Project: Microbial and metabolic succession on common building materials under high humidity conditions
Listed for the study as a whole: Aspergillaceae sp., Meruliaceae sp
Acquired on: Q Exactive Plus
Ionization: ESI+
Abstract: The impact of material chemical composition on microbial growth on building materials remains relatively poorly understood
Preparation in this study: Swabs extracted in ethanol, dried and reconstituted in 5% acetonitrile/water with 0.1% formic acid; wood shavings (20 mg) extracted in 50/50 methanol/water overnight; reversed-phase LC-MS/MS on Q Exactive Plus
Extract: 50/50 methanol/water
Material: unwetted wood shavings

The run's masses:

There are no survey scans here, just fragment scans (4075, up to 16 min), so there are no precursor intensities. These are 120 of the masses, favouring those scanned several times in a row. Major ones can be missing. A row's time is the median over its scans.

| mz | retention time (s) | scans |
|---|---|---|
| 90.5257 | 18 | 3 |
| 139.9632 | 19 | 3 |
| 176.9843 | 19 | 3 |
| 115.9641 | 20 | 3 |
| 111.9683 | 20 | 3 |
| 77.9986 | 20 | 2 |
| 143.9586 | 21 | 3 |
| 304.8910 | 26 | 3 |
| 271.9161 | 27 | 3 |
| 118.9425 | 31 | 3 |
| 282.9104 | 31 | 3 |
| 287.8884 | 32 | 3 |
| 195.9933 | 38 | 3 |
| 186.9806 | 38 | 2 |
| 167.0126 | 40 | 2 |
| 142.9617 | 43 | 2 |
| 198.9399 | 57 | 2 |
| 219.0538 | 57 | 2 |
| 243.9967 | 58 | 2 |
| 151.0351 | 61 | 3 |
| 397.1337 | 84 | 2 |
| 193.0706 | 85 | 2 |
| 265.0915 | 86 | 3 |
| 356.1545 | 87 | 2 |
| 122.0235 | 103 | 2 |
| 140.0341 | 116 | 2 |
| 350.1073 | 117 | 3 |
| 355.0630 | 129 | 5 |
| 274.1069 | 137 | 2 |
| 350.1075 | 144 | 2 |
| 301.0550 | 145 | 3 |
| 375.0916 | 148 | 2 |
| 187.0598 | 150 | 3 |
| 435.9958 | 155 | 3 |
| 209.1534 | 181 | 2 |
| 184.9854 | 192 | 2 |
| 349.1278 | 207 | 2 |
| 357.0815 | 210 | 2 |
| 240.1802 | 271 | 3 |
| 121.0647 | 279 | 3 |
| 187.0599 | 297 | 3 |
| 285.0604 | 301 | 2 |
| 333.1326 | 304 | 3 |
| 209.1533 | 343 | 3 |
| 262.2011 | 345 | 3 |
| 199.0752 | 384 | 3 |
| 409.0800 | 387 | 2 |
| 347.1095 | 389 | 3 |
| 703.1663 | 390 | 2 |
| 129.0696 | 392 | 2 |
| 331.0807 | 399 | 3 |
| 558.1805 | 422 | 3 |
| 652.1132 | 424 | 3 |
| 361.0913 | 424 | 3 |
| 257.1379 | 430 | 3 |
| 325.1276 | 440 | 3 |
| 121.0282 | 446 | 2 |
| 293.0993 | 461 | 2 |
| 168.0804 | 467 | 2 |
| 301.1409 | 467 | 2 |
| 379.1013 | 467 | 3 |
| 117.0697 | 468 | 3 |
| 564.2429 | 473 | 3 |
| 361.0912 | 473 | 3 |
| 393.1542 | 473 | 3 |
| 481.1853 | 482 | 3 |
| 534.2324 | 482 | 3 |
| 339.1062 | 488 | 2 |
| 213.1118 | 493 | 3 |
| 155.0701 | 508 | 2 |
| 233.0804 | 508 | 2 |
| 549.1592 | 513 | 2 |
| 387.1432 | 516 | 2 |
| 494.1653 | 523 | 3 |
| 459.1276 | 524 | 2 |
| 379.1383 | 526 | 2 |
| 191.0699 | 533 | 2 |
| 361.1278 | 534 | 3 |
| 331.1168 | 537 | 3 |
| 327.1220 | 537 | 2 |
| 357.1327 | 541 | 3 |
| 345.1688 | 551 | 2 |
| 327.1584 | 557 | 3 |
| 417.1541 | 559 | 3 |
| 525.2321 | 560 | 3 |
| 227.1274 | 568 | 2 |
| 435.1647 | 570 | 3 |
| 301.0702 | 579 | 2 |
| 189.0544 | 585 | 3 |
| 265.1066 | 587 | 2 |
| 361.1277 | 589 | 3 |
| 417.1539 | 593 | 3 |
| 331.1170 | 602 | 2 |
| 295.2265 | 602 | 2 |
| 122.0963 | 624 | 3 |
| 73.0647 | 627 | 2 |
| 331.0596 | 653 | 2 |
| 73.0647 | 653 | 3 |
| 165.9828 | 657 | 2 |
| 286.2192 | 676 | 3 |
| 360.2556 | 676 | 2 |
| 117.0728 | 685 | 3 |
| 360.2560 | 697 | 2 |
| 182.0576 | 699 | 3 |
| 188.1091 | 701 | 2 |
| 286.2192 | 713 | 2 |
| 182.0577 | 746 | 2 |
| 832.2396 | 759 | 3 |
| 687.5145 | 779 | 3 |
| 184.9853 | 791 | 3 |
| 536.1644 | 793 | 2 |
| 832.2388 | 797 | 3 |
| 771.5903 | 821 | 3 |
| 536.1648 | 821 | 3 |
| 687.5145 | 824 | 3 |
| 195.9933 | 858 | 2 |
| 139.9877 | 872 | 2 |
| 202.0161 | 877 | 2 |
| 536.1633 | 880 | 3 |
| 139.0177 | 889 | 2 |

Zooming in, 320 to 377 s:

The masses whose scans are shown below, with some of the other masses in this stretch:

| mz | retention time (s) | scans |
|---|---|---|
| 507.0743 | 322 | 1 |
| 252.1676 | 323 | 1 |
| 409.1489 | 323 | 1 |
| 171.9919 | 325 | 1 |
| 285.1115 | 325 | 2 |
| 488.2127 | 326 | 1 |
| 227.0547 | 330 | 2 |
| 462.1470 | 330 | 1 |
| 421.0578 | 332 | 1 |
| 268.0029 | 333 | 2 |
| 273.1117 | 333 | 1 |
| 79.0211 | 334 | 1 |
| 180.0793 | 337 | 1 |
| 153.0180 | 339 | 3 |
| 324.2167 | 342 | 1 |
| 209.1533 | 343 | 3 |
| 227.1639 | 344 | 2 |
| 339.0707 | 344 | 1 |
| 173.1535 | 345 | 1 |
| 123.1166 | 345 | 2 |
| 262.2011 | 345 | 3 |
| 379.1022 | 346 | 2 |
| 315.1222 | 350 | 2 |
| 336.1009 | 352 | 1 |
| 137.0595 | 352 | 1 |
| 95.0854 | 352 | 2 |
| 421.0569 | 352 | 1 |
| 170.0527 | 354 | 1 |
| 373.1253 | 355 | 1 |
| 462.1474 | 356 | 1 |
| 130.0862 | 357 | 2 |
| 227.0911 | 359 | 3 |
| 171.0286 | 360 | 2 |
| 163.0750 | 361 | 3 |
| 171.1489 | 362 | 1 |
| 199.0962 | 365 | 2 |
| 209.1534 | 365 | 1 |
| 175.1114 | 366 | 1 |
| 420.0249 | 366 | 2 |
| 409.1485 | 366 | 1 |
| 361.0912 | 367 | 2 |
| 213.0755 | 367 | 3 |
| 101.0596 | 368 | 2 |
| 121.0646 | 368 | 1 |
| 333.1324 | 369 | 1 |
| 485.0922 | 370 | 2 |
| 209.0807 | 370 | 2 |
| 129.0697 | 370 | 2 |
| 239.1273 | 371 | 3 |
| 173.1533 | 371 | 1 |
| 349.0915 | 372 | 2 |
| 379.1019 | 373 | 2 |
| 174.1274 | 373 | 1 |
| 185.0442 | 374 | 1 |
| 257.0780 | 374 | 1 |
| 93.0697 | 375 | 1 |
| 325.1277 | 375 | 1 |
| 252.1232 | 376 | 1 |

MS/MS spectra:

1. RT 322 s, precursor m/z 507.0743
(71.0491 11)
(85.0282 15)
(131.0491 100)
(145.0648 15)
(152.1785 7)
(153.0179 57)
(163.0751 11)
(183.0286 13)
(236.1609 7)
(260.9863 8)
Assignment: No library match. No confident formula. Low-mass fragments fit 85.0282 C4H5O2+, 71.0491 C4H7O+.

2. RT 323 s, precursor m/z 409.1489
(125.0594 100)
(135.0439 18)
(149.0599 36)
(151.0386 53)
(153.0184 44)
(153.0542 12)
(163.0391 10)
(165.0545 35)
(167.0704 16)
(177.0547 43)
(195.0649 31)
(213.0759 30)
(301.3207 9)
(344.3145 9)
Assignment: C20H25O9+; most likely C20H24O9 as [M+H]+. No structure assigned. (p = 0.85).
Peak formulas, by exact mass:
- 125.0594 = C7H9O2+
- 135.0439 = C8H7O2+
- 149.0599 = C9H9O2+
- 151.0386 = C8H7O3+
- 153.0184 = C7H5O4+
- 153.0542 = C8H9O3+
- 163.0391 = C9H7O3+
- 165.0545 = C9H9O3+
- 167.0704 = C9H11O3+
- 177.0547 = C10H9O3+
- 195.0649 = C10H11O4+
- 213.0759 = C10H13O5+ loss of C10H12O4
Structure candidates for C20H24O9 [M+H]+, most likely first:
- COc1cc(C(=O)C(CO)Oc2ccc(C(O)C(O)CO)cc2OC)ccc1O (in silico) (8%)
- COc1cc(C(O)C(CO)Oc2c(OC)cc(C(=O)CO)cc2OC)ccc1O (3%)
- not listed (89%)

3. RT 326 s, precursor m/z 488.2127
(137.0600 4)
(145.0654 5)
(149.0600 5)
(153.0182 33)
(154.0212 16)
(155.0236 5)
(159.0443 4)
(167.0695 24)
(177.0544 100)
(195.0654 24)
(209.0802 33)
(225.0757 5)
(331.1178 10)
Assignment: C22H34NO11+; most likely C22H30O11 as [M+NH4]+. No structure assigned. (p = 0.86).
Peak formulas, by exact mass:
- 137.0600 = C8H9O2+
- 145.0654 = C10H9O+
- 149.0600 = C9H9O2+
- 153.0182 = C7H5O4+
- 159.0443 = C10H7O2+
- 167.0695 = C9H11O3+
- 177.0544 = C10H9O3+
- 195.0654 = C10H11O4+
- 209.0802 = C11H13O4+
- 225.0757 = C11H13O5+

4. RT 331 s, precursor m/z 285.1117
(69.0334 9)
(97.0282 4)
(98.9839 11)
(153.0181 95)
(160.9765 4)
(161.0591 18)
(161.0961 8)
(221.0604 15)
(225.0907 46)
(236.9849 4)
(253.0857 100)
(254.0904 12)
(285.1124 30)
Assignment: The ion is C17H17O4+. (p = 1.00).
Peak formulas, by exact mass:
- 69.0334 = C4H5O+
- 97.0282 = C5H5O2+ loss of C12H12O2
- 153.0181 = C7H5O4+ loss of C10H12
- 161.0591 = C10H9O2+ loss of C7H8O2
- 161.0961 = C11H13O+ loss of C6H4O3
- 221.0604 = C15H9O2+
- 225.0907 = C15H13O2+ loss of C2H4O2
- 253.0857 = C16H13O3+ loss of CH4O
- 285.1124 = C17H17O4+ precursor
Structure candidates, most likely first:
- guaiacyl chalcone, COc1cc(C=CC(O)c2ccc(O)c(OC)c2)ccc1O as [M+H-H2O]+ (7%)
- COC(=O)C(=Cc1ccc(O)c(OC)c1)c1ccccc1 as [M+H]+ (in silico) (4%)
- not listed (89%)

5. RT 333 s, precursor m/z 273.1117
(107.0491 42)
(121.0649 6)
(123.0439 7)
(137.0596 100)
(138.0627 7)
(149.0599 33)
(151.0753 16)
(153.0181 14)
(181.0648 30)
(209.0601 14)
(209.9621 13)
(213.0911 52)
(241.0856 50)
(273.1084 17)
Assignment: The ion is C16H17O4+. (p = 1.00).
Peak formulas, by exact mass:
- 107.0491 = C7H7O+ loss of C9H10O3
- 121.0649 = C8H9O+ loss of C8H8O3
- 123.0439 = C7H7O2+ loss of C9H10O2
- 137.0596 = C8H9O2+ loss of C8H8O2
- 149.0599 = C9H9O2+ loss of C7H8O2
- 151.0753 = C9H11O2+ loss of C7H6O2
- 153.0181 = C7H5O4+ loss of C9H12
- 181.0648 = C13H9O+ loss of C3H8O3
- 209.0601 = C14H9O2+
- 213.0911 = C14H13O2+ loss of C2H4O2
- 241.0856 = C15H13O3+ loss of CH4O

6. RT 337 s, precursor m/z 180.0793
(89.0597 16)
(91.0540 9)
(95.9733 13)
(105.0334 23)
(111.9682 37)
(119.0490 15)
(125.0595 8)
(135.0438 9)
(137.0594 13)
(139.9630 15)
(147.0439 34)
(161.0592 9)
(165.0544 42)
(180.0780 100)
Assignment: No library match. No confident formula. Low-mass fragments fit 125.0595 C7H9O2+, 91.0540 C7H7+, 89.0597 C4H9O2+.

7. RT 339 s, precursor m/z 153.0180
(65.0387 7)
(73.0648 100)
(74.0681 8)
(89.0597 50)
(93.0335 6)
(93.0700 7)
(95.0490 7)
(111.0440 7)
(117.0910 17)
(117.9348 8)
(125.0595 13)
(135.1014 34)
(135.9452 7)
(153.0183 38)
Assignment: Ion formula probably C7H5O4+. Some main peaks are unassigned, so the spectrum may be mixed.

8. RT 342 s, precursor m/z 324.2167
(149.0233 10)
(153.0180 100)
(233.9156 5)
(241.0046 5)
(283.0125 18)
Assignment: Ion formula probably C18H30NO4+. (p = 0.90).
Peak formulas, by exact mass:
- 149.0233 = C8H5O3+
- 153.0180 = C7H5O4+ loss of C11H25N

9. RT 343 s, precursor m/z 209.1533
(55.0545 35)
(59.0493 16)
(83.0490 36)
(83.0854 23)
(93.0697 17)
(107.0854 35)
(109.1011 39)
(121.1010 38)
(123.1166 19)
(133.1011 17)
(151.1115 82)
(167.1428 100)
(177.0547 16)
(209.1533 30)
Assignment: The ion is C13H21O2+. (p = 1.00).
Peak formulas, by exact mass:
- 55.0545 = C4H7+ loss of C9H14O2
- 59.0493 = C3H7O+ loss of C10H14O
- 83.0490 = C5H7O+ loss of C8H14O
- 83.0854 = C6H11+ loss of C7H10O2
- 93.0697 = C7H9+ loss of C6H12O2
- 107.0854 = C8H11+ loss of C5H10O2
- 109.1011 = C8H13+ loss of C5H8O2
- 121.1010 = C9H13+ loss of C4H8O2
- 123.1166 = C9H15+ loss of C4H6O2
- 133.1011 = C10H13+ loss of C3H8O2
- 151.1115 = C10H15O+ loss of C3H6O
- 167.1428 = C11H19O+ loss of C2H2O
- 209.1533 = C13H21O2+ precursor

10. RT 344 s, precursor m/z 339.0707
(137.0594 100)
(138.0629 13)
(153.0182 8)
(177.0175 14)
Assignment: Formula only (level 4): C15H14O9, [M+H]+.
Peak formulas, by exact mass:
- 137.0594 = C8H9O2+
- 153.0182 = C7H5O4+ loss of C8H10O5
- 177.0175 = C9H5O4+ loss of C6H10O5

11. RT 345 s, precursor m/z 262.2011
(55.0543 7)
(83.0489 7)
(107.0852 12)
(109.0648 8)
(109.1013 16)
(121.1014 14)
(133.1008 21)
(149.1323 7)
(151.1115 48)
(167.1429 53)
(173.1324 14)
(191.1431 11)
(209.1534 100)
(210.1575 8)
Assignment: C13H28NO4+; most likely C13H24O4 as [M+NH4]+. No structure assigned. (p = 0.97).
Peak formulas, by exact mass:
- 55.0543 = C4H7+
- 83.0489 = C5H7O+
- 107.0852 = C8H11+
- 109.0648 = C7H9O+
- 109.1013 = C8H13+
- 121.1014 = C9H13+
- 133.1008 = C10H13+
- 149.1323 = C11H17+
- 151.1115 = C10H15O+
- 167.1429 = C11H19O+
- 173.1324 = C13H17+
- 191.1431 = C13H19O+
- 209.1534 = C13H21O2+ loss of 2 H2O + NH3

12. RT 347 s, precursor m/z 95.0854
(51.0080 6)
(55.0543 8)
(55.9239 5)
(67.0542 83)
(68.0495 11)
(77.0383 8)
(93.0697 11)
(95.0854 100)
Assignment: The ion is C7H11+. (p = 1.00).
Peak formulas, by exact mass:
- 55.0543 = C4H7+ loss of C3H4
- 67.0542 = C5H7+ loss of C2H4
- 95.0854 = C7H11+ precursor

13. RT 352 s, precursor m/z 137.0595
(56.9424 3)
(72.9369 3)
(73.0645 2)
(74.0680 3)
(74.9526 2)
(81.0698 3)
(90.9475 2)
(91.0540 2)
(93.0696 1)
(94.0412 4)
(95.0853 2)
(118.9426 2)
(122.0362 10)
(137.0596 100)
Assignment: The ion is C8H9O2+. (p = 0.98).
Peak formulas, by exact mass:
- 81.0698 = C6H9+ loss of C2O2
- 91.0540 = C7H7+ loss of CH2O2
- 93.0696 = C7H9+ loss of CO2
- 94.0412 = C6H6O+•
- 122.0362 = C7H6O2+•
- 137.0596 = C8H9O2+ precursor

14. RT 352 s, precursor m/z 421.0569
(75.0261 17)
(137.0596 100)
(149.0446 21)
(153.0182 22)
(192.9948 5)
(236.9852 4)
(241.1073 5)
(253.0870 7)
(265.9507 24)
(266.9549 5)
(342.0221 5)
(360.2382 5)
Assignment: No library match. No confident formula. Low-mass fragments fit 149.0446 C5H9O5+, 137.0596 C8H9O2+.

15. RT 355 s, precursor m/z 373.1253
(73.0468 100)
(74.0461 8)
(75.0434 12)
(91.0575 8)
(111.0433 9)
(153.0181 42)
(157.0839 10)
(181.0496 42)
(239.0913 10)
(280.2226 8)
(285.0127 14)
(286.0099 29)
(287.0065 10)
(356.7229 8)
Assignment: Likely siloxane background ion. This scan alone may not settle the call. (p = 0.93)

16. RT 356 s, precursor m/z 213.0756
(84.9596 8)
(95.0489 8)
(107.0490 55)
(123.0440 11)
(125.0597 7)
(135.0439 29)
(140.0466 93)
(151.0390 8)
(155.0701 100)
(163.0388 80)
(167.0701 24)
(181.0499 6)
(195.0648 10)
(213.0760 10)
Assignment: C10H13O5+; most likely C10H12O5 as [M+H]+. No structure assigned. (p = 0.98).
Peak formulas, by exact mass:
- 95.0489 = C6H7O+ loss of C4H6O4
- 107.0490 = C7H7O+ loss of C3H6O4
- 123.0440 = C7H7O2+ loss of C3H6O3
- 125.0597 = C7H9O2+ loss of C3H4O3
- 135.0439 = C8H7O2+ loss of C2H6O3
- 140.0466 = C7H8O3+•
- 151.0390 = C8H7O3+ loss of C2H6O2
- 155.0701 = C8H11O3+ loss of C2H2O2
- 163.0388 = C9H7O3+
- 167.0701 = C9H11O3+ loss of CH2O2
- 181.0499 = C9H9O4+ loss of CH4O
- 195.0648 = C10H11O4+ loss of H2O
- 213.0760 = C10H13O5+ precursor
Structure candidates for C10H12O5 [M+H]+, most likely first:
- Danielone, COc1cc(C(=O)CO)cc(OC)c1O (34%)
- not listed (66%)

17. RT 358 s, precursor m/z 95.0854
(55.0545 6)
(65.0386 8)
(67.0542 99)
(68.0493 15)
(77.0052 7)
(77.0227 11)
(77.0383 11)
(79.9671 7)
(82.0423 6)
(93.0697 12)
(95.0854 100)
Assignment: The ion is C7H11+. Possibly formed in the source. (p = 1.00).
Peak formulas, by exact mass:
- 55.0545 = C4H7+ loss of C3H4
- 65.0386 = C5H5+ loss of C2H6
- 67.0542 = C5H7+ loss of C2H4
- 95.0854 = C7H11+ precursor

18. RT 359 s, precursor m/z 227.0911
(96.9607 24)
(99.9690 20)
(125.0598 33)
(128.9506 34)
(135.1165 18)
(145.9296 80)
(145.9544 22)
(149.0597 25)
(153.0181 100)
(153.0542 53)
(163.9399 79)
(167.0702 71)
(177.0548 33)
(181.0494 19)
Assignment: C11H15O5+; most likely C11H14O5 as [M+H]+. No structure assigned. (p = 0.97).
Peak formulas, by exact mass:
- 125.0598 = C7H9O2+ loss of C4H6O3
- 149.0597 = C9H9O2+ loss of C2H6O3
- 153.0181 = C7H5O4+ loss of C4H10O
- 153.0542 = C8H9O3+ loss of C3H6O2
- 167.0702 = C9H11O3+ loss of C2H4O2
- 177.0548 = C10H9O3+
- 181.0494 = C9H9O4+ loss of C2H6O

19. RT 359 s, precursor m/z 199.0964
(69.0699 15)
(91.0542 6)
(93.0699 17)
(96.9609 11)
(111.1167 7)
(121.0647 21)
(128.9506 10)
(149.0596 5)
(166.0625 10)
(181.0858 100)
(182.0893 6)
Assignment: C10H15O4+; most likely C10H14O4 as [M+H]+. No structure assigned. (p = 0.99). Likely class: Phenols.
Peak formulas, by exact mass:
- 69.0699 = C5H9+ loss of C5H6O4
- 91.0542 = C7H7+ loss of C3H8O4
- 93.0699 = C7H9+ loss of C3H6O4
- 111.1167 = C8H15+ loss of C2O4
- 121.0647 = C8H9O+ loss of C2H6O3
- 149.0596 = C9H9O2+
- 166.0625 = C9H10O3+•
- 181.0858 = C10H13O3+ loss of H2O

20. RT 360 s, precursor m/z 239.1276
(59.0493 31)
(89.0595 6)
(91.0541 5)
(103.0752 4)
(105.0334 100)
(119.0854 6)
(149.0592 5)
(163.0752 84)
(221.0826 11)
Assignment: C13H19O4+; most likely C13H18O4 as [M+H]+. No structure assigned. (p = 0.98).
Peak formulas, by exact mass:
- 59.0493 = C3H7O+ loss of C10H12O3
- 89.0595 = C4H9O2+ loss of C9H10O2
- 91.0541 = C7H7+ loss of C6H12O4
- 103.0752 = C5H11O2+ loss of C8H8O2
- 105.0334 = C7H5O+ loss of C6H14O3
- 119.0854 = C9H11+ loss of C4H8O4
- 149.0592 = C9H9O2+ loss of C4H10O2
- 163.0752 = C10H11O2+ loss of C3H8O2
Structure candidates for C13H18O4 [M+H]+, most likely first:
- 2-[2-(2-methoxyethoxy)ethoxy]-1-phenylethanone, COCCOCCOCC(=O)c1ccccc1 (14%)
- 1-(2-hydroxypropoxy)propan-2-yl benzoate, CC(O)COCC(C)OC(=O)c1ccccc1 (9%)
- not listed (77%)

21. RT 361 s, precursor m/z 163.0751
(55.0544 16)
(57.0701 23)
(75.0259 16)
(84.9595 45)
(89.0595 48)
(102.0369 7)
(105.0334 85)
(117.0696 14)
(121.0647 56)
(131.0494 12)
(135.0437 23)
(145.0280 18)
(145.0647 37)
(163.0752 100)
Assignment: The ion is C10H11O2+. Possibly formed in the source. (p = 1.00).
Peak formulas, by exact mass:
- 55.0544 = C4H7+ loss of C6H4O2
- 105.0334 = C7H5O+ loss of C3H6O
- 117.0696 = C9H9+ loss of CH2O2
- 121.0647 = C8H9O+ loss of C2H2O
- 131.0494 = C9H7O+ loss of CH4O
- 135.0437 = C8H7O2+ loss of C2H4
- 145.0647 = C10H9O+ loss of H2O
- 163.0752 = C10H11O2+ precursor

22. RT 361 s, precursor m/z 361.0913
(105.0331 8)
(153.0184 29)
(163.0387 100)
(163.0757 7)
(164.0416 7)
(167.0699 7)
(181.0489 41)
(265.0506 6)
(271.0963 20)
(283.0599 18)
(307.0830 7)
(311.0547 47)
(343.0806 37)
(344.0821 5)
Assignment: The ion is C18H17O8+. (p = 1.00).
Peak formulas, by exact mass:
- 105.0331 = C7H5O+
- 153.0184 = C7H5O4+
- 163.0387 = C9H7O3+ loss of C9H10O5
- 163.0757 = C10H11O2+ loss of C8H6O6
- 167.0699 = C9H11O3+ loss of C9H6O5
- 181.0489 = C9H9O4+ loss of C9H8O4
- 271.0963 = C16H15O4+ loss of C2H2O4
- 283.0599 = C16H11O5+ loss of C2H6O3
- 311.0547 = C17H11O6+
- 343.0806 = C18H15O7+ loss of H2O

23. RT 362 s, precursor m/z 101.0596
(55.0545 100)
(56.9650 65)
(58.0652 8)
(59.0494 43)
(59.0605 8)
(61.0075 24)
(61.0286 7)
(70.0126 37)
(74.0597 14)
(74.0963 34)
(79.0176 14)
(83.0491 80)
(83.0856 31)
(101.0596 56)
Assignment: C5H9O2+; most likely C5H8O2 as [M+H]+. No structure assigned. (p = 0.97).
Peak formulas, by exact mass:
- 55.0545 = C4H7+ loss of CH2O2
- 59.0494 = C3H7O+ loss of C2H2O
- 61.0286 = C2H5O2+ loss of C3H4
- 83.0491 = C5H7O+ loss of H2O
- 101.0596 = C5H9O2+ precursor
Structure candidates for C5H8O2 [M+H]+, most likely first:
- Acetylacetone, CC(=O)CC(C)=O (25%)
- 4-Oxopentanal, CC(=O)CCC=O (11%)
- Glutaraldehyde, O=CCCCC=O (7%)
- 5-valerolactone, O=C1CCCCO1 (6%)
- not listed (51%)

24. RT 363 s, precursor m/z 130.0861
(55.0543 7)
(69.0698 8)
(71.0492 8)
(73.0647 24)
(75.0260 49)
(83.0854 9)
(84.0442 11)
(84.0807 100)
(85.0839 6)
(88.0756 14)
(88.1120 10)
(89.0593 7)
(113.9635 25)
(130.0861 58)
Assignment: C6H12NO2+; most likely C6H11NO2 as [M+H]+. No structure assigned. (p = 0.98).
Peak formulas, by exact mass:
- 55.0543 = C4H7+ loss of C2H5NO2
- 69.0698 = C5H9+ loss of CH3NO2
- 71.0492 = C4H7O+ loss of C2H5NO
- 73.0647 = C4H9O+ loss of C2H3NO
- 84.0442 = C4H6NO+ loss of C2H6O
- 84.0807 = C5H10N+ loss of CH2O2
- 88.0756 = C4H10NO+ loss of C2H2O
- 89.0593 = C4H9O2+ loss of C2H3N
- 130.0861 = C6H12NO2+ precursor

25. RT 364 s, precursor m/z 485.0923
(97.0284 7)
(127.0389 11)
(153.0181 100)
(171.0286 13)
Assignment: C20H20O14, seen as [M+H]+. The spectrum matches [3,4,5-trihydroxy-6-(3,4,5-trihydroxybenzoyl)oxyoxan-2-yl]methyl 3,4,5-trihydroxybenzoate, O=C(OCC1OC(OC(=O)c2cc(O)c(O)c(O)c2)C(O)C(O)C1O)c1cc(O)c(O)c(O)c1 (MSI level 2). No standard was run, so an isomer is possible. Compound class: Phenylpropanoids and polyketides > Tannins.
Peak formulas, by exact mass:
- 97.0284 = C5H5O2+
- 127.0389 = C6H7O3+
- 153.0181 = C7H5O4+
- 171.0286 = C7H7O5+

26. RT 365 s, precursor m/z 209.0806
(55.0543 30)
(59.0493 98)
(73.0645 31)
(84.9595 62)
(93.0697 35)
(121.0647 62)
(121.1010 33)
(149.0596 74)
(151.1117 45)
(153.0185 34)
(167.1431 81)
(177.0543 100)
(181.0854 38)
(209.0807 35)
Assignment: The ion is C11H13O4+. (p = 1.00).
Peak formulas, by exact mass:
- 55.0543 = C4H7+ loss of C7H6O4
- 59.0493 = C3H7O+ loss of C8H6O3
- 73.0645 = C4H9O+ loss of C7H4O3
- 93.0697 = C7H9+ loss of C4H4O4
- 121.0647 = C8H9O+ loss of C3H4O3
- 121.1010 = C9H13+ loss of C2O4
- 149.0596 = C9H9O2+ loss of C2H4O2
- 153.0185 = C7H5O4+ loss of C4H8
- 177.0543 = C10H9O3+ loss of CH4O
- 181.0854 = C10H13O3+ loss of CO
- 209.0807 = C11H13O4+ precursor

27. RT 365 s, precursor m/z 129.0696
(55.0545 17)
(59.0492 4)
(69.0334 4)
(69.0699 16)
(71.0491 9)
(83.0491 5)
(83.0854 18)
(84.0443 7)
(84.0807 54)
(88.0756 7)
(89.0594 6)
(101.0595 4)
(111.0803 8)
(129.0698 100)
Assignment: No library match. No confident formula. Low-mass fragments fit 55.0545 C4H7+.

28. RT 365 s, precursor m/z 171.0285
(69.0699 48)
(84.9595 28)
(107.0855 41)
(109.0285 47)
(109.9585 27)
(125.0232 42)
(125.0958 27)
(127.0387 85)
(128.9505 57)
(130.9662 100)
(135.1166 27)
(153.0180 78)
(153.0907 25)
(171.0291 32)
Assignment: The ion is C7H7O5+. Some main peaks are unassigned, so the spectrum may be mixed.

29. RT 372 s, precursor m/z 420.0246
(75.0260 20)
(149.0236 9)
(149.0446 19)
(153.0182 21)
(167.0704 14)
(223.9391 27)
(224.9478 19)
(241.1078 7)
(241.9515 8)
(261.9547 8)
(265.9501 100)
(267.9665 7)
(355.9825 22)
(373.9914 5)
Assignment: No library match. Tentative formulas, best first: C16H16FKN3O3S2+ 0.38. Low-mass fragments fit 167.0704 C9H11O3+, 149.0446 C5H9O5+.

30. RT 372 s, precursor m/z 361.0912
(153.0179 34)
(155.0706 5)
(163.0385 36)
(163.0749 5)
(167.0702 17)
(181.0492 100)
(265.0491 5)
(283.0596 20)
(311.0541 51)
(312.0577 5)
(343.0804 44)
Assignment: The ion is C18H17O8+. (p = 1.00).
Peak formulas, by exact mass:
- 153.0179 = C7H5O4+
- 155.0706 = C8H11O3+
- 163.0385 = C9H7O3+ loss of C9H10O5
- 163.0749 = C10H11O2+ loss of C8H6O6
- 167.0702 = C9H11O3+ loss of C9H6O5
- 181.0492 = C9H9O4+ loss of C9H8O4
- 265.0491 = C16H9O4+
- 283.0596 = C16H11O5+ loss of C2H6O3
- 311.0541 = C17H11O6+
- 343.0804 = C18H15O7+ loss of H2O

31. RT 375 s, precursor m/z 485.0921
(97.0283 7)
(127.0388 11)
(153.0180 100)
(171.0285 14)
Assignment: Neutral formula C20H20O14 ([M+H]+); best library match [3,4,5-trihydroxy-6-(3,4,5-trihydroxybenzoyl)oxyoxan-2-yl]methyl 3,4,5-trihydroxybenzoate, SMILES O=C(OCC1OC(OC(=O)c2cc(O)c(O)c(O)c2)C(O)C(O)C1O)c1cc(O)c(O)c(O)c1. Stereochemistry is not determined. Belongs to Phenylpropanoids and polyketides / Tannins.
Peak formulas, by exact mass:
- 97.0283 = C5H5O2+
- 127.0388 = C6H7O3+
- 153.0180 = C7H5O4+
- 171.0285 = C7H7O5+

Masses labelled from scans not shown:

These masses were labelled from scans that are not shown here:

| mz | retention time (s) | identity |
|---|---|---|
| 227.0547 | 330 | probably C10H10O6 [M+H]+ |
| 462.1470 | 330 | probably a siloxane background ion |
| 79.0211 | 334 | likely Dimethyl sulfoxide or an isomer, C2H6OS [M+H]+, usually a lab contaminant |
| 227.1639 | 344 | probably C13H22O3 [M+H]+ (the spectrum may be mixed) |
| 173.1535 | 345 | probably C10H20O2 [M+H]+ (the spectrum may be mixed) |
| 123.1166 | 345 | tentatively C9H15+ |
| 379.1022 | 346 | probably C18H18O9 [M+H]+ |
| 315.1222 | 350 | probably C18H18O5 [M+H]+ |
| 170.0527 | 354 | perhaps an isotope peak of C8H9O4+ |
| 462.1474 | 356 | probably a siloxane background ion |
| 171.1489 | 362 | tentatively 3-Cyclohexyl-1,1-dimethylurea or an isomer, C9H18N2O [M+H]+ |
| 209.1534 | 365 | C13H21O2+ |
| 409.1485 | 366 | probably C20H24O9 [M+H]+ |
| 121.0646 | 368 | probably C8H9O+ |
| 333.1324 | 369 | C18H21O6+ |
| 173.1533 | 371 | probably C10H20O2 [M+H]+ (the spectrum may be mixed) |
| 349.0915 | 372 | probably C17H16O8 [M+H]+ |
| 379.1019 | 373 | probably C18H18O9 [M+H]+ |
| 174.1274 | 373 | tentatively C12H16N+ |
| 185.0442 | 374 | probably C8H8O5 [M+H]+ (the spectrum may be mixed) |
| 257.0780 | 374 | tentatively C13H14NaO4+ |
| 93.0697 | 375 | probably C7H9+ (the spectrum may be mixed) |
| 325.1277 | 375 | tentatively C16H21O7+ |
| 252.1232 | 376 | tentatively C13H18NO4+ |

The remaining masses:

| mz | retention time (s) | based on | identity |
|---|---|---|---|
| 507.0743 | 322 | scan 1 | unlabelled |
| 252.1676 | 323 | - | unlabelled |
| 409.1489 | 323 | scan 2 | probably C20H24O9 [M+H]+ |
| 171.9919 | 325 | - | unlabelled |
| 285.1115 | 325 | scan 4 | C17H17O4+ |
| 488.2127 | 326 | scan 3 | probably C22H30O11 [M+NH4]+ |
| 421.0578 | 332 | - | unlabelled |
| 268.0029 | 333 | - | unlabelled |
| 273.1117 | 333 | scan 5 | C16H17O4+ |
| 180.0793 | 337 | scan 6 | unlabelled |
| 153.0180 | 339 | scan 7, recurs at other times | tentatively C7H5O4+ (the spectrum may be mixed) (perhaps background, or a peak's tail) |
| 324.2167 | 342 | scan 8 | tentatively C18H30NO4+ |
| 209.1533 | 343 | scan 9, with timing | probably [M+H-2H2O]+ of the molecule that gives 262.2011 (C13H24O4) |
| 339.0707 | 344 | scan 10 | probably C15H14O9 [M+H]+ |
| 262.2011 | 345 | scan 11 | probably C13H24O4 [M+NH4]+ |
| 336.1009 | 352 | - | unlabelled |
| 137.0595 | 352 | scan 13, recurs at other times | C8H9O2+ (perhaps background, or a peak's tail) |
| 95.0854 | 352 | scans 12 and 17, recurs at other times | C7H11+ (perhaps background, or a peak's tail) |
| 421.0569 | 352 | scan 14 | unlabelled |
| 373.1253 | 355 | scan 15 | probably a siloxane background ion |
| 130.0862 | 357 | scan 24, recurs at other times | probably C6H11NO2 [M+H]+ (perhaps background, or a peak's tail) |
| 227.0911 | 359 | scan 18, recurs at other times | probably C11H14O5 [M+H]+ (perhaps background, or a peak's tail) |
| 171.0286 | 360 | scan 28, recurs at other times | probably C7H7O5+ (the spectrum may be mixed) (perhaps background, or a peak's tail) |
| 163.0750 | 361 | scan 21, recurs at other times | C10H11O2+ (perhaps background, or a peak's tail) |
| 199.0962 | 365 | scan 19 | probably C10H14O4 [M+H]+ |
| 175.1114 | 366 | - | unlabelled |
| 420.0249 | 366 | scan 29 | unlabelled |
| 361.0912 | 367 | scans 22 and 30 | C18H17O8+ |
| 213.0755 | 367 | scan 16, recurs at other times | probably C10H12O5 [M+H]+ (perhaps background, or a peak's tail) |
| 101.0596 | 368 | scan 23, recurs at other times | probably C5H8O2 [M+H]+ (perhaps background, or a peak's tail) |
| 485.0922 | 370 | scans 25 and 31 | putatively [3,4,5-trihydroxy-6-(3,4,5-trihydroxybenzoyl)oxyoxan-2-yl]methyl 3,4,5-trihydroxybenzoate or an isomer, C20H20O14 [M+H]+ |
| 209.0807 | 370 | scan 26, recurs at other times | C11H13O4+ (perhaps background, or a peak's tail) |
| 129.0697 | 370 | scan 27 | unlabelled |
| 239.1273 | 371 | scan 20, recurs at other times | probably C13H18O4 [M+H]+ (perhaps background, or a peak's tail) |

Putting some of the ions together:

- At 345 s, 2 masses probably come from one molecule, C13H24O4: 262.2011 [M+NH4]+ and 209.1533 [M+H-2H2O]+.